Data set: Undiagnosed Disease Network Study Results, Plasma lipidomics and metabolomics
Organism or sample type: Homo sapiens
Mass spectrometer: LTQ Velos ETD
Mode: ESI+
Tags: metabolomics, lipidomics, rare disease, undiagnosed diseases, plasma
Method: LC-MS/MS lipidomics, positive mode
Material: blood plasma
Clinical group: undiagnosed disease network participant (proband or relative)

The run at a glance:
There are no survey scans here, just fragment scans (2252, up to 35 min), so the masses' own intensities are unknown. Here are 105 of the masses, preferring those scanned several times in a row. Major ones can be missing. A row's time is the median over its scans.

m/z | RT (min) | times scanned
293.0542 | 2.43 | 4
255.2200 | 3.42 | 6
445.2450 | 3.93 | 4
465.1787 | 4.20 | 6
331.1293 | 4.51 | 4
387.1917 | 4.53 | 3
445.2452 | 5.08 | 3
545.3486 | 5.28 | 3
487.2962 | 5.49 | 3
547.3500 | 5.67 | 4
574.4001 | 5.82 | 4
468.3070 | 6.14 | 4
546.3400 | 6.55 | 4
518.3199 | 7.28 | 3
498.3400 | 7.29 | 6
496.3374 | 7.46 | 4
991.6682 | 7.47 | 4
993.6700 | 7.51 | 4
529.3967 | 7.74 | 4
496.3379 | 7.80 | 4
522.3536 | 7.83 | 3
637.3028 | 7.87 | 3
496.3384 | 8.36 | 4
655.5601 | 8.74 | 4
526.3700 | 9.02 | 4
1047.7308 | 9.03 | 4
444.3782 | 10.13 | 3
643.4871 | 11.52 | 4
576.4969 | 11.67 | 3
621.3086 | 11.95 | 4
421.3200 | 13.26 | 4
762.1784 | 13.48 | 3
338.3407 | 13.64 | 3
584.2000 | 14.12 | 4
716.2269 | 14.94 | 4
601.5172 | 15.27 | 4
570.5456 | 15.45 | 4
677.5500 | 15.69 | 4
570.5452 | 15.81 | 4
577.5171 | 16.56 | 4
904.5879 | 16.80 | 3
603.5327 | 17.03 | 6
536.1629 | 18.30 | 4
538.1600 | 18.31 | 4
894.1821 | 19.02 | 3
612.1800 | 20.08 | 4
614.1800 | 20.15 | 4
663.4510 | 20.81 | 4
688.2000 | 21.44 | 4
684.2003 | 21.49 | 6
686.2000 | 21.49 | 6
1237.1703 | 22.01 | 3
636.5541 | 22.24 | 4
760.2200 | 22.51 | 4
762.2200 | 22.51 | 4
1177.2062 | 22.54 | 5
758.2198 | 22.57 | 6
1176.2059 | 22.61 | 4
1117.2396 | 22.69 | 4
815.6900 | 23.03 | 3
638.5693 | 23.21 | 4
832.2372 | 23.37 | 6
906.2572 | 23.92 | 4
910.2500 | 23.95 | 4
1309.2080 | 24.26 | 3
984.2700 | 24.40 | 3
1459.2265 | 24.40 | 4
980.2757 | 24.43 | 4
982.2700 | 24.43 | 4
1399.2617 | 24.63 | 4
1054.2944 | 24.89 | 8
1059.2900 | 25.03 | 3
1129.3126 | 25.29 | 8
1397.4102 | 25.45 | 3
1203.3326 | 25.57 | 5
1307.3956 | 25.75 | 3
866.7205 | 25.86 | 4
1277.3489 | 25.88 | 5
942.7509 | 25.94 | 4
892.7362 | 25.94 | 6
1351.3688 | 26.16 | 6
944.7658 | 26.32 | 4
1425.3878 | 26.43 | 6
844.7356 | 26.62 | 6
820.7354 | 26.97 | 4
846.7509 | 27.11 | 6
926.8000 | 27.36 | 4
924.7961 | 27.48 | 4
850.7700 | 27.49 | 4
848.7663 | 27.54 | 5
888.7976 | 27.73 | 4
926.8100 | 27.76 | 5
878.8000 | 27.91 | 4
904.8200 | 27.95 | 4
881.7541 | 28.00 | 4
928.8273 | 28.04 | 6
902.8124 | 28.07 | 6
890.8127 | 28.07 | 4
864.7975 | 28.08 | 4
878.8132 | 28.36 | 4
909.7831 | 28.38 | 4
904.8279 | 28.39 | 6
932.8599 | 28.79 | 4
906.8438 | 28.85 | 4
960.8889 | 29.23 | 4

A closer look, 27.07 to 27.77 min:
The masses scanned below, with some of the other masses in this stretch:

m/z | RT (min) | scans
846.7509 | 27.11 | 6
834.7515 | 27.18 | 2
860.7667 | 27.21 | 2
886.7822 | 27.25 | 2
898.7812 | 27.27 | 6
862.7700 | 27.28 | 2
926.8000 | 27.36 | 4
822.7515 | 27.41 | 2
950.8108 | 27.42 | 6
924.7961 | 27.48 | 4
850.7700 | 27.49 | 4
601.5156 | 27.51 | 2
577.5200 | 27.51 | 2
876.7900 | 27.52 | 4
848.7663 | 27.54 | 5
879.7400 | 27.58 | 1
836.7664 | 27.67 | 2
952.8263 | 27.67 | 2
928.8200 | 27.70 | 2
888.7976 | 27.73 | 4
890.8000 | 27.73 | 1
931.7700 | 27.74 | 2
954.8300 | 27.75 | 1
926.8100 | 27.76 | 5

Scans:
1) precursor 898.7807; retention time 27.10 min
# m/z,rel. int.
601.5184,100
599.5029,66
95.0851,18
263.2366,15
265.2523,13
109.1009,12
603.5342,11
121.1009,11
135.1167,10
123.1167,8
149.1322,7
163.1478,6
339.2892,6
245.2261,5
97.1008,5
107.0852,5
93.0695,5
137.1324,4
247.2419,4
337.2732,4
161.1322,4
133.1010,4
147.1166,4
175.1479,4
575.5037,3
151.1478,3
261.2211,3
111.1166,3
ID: Assigned product ions: 601.5184 C39H69O4+, 599.5029 C39H67O4+. triacylglycerol; TG 54:5; C57H100O6; [M+NH4]+.

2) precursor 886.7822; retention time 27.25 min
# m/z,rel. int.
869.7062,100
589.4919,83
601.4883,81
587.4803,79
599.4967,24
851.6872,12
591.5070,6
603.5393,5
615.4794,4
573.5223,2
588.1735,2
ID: Best ion formula, uncertain: C56H104NO6+. Much of the strong signal is not assigned to this ion.

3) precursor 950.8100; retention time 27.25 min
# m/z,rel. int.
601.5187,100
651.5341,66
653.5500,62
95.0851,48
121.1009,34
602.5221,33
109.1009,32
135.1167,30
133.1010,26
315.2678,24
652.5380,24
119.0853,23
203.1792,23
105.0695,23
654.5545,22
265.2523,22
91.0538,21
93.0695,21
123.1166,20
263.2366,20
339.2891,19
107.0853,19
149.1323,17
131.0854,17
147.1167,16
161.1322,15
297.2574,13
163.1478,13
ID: Assigned product ions: 651.5341 C43H71O4+, 601.5187 C39H69O4+. Level 3: TG 58:7 | C61H104O6 | [M+NH4]+.

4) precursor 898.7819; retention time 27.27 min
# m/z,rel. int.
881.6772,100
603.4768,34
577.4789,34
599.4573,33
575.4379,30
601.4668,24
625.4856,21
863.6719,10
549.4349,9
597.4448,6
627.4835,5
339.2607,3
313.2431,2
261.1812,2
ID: Ion formula C57H104NO6+; adduct and structure open. A better scan would help confirm this. Much of the strong signal is not assigned to this ion.

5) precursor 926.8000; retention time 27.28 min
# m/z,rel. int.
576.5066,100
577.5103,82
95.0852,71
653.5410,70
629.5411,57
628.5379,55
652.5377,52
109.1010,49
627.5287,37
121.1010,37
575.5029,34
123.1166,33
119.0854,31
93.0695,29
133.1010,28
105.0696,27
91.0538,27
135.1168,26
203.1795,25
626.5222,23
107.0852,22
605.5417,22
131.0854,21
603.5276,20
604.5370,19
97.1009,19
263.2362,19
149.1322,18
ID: Best ion formula, uncertain: C59H106NO6+. What was isolated is the M+2 isotope of that ion.

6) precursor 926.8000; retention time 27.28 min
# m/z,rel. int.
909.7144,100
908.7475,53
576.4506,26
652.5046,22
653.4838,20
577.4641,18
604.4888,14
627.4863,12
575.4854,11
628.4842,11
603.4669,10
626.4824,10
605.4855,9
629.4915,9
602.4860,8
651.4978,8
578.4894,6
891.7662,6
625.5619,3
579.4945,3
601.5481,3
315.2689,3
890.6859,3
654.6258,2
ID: Best ion formula, uncertain: C59H106NO6+. What was isolated is the M+2 isotope of that ion.

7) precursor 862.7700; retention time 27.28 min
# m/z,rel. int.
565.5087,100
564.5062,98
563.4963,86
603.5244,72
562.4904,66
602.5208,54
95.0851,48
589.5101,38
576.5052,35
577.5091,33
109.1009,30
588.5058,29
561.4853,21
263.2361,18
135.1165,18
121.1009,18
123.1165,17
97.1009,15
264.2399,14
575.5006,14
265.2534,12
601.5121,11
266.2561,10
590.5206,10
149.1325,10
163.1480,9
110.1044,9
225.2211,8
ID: Best ion formula, uncertain: C54H102NO6+. What was isolated is the M+2 isotope of that ion.

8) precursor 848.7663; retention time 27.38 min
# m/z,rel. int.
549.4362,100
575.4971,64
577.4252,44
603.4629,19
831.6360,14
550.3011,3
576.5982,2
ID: Best ion formula, uncertain: C53H102NO6+. Much of the strong signal is not assigned to this ion.

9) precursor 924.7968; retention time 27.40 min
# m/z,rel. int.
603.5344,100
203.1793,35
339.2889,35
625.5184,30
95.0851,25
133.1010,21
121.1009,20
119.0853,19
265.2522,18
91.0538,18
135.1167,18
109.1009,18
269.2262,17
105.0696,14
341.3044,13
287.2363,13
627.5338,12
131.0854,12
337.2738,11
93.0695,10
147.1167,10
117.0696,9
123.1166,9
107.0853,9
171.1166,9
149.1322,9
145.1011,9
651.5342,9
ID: Assigned product ions: 603.5344 C39H71O4+, 339.2889 C21H39O3+, 203.1793 C15H23+. Level 3: TG 56:6 | C59H102O6 | [M+NH4]+. Sum composition; the individual chains are not resolved.

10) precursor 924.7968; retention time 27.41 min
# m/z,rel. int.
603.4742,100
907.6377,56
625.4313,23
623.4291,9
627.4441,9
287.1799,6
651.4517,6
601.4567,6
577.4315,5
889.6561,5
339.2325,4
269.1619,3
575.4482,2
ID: Best ion formula, uncertain: C59H106NO6+. Much of the strong signal is not assigned to this ion.

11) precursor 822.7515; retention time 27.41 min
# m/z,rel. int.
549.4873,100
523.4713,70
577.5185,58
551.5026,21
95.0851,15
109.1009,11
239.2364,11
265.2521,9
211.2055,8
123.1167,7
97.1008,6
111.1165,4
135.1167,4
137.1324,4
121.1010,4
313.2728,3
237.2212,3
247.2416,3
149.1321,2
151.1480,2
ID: Assigned ions: 577.5185 C37H69O4+, 549.4873 C35H65O4+, 523.4713 C33H63O4+. [M+NH4]+ of TG 48:1, C51H96O6 (rule-based lipid annotation).

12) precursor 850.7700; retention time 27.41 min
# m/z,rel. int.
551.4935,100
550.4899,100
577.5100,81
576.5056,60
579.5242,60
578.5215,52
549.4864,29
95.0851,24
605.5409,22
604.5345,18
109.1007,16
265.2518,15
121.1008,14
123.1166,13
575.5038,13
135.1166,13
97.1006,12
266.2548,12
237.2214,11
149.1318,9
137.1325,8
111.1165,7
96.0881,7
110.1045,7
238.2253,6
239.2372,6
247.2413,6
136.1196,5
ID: Best ion formula, uncertain: C53H102NO6+. What was isolated is the M+2 isotope of that ion.

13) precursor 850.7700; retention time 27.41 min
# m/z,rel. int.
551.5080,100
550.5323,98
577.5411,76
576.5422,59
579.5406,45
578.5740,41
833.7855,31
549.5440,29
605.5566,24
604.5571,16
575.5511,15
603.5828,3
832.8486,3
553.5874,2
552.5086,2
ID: Best ion formula, uncertain: C53H102NO6+. What was isolated is the M+2 isotope of that ion.

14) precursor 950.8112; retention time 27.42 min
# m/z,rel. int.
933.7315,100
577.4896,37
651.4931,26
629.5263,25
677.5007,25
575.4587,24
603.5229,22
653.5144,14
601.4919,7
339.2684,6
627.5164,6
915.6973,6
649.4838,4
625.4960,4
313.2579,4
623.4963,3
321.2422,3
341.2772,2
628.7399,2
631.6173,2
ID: Best ion formula, uncertain: C61H108NO6+. Much of the strong signal is not assigned to this ion.

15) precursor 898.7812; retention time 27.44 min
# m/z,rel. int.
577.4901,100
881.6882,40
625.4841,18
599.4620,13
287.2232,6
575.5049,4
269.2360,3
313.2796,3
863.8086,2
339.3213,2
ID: Best ion formula, uncertain: C57H104NO6+. Much of the strong signal is not assigned to this ion.

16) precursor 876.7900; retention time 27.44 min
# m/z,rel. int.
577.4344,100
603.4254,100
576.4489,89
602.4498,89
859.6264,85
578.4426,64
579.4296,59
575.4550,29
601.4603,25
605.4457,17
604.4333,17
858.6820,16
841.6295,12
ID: Best ion formula, uncertain: C55H104NO6+. What was isolated is the M+2 isotope of that ion.

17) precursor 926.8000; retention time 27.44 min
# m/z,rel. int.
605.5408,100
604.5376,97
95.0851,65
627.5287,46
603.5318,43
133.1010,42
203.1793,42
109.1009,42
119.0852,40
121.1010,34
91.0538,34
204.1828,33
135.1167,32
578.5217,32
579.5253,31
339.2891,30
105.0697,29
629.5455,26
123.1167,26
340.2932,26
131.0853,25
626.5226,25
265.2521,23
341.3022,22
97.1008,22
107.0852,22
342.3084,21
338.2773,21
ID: Ion formula C59H106NO6+; adduct and structure open. What was isolated is the M+2 isotope of that ion.

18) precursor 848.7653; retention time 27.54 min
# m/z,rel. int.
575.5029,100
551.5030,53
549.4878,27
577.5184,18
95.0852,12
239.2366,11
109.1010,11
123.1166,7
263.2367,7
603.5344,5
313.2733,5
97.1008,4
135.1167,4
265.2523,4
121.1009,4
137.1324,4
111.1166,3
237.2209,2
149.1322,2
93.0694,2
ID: Peaks explained: 575.5029 C37H67O4+, 551.5030 C35H67O4+. triacylglycerol; TG 50:2; C53H98O6; [M+NH4]+.

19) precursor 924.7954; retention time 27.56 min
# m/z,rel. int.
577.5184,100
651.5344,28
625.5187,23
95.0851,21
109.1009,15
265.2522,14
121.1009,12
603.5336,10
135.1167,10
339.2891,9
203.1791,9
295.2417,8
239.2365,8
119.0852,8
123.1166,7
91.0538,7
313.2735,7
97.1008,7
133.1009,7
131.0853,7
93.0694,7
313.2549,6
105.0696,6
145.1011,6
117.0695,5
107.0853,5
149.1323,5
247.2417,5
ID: Assigned ions: 651.5344 C43H71O4+, 625.5187 C41H69O4+, 577.5184 C37H69O4+. triacylglycerol; TG 56:6; C59H102O6; [M+NH4]+.

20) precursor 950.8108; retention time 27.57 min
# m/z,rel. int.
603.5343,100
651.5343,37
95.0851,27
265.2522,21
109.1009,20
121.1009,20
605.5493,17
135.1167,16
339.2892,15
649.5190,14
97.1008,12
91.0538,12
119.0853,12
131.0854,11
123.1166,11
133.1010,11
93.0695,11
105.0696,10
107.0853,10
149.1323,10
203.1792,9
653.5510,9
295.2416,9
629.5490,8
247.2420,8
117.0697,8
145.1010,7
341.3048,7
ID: triacylglycerol; TG 58:7; C61H104O6; [M+NH4]+.

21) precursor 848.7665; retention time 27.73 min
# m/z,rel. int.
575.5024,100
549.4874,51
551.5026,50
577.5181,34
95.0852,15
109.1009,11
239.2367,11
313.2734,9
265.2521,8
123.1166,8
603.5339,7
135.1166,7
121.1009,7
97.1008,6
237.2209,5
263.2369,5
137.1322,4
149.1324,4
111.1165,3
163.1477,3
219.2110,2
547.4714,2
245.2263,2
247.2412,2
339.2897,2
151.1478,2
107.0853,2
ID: [M+NH4]+ of TG 50:2, C53H98O6 (rule-based lipid annotation).

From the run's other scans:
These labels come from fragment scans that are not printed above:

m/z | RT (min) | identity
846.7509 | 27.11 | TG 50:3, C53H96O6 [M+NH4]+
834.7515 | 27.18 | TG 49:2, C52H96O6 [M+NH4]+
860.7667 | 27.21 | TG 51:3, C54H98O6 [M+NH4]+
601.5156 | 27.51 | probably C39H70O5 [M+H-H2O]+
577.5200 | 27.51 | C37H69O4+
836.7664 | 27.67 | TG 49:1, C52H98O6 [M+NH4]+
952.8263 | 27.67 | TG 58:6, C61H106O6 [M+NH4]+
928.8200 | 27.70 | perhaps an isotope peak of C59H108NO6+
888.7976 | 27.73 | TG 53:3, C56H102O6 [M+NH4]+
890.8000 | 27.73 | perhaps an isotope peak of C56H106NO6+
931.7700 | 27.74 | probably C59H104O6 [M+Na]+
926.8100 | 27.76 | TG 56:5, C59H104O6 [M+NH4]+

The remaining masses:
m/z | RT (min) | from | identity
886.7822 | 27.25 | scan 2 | tentatively C56H104NO6+ (the spectrum may be mixed)
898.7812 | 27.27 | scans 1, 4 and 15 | TG 54:5, C57H100O6 [M+NH4]+
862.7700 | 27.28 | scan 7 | perhaps an isotope peak of C54H102NO6+
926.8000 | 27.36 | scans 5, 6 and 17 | perhaps an isotope peak of C59H106NO6+
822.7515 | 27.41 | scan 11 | TG 48:1, C51H96O6 [M+NH4]+
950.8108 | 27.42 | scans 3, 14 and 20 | TG 58:7, C61H104O6 [M+NH4]+
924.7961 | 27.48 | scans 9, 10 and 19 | TG 56:6, C59H102O6 [M+NH4]+
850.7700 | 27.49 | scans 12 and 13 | perhaps an isotope peak of C53H102NO6+
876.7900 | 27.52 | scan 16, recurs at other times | perhaps an isotope peak of C55H104NO6+ (perhaps background, or a peak's tail)
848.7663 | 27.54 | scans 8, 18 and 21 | TG 50:2, C53H98O6 [M+NH4]+
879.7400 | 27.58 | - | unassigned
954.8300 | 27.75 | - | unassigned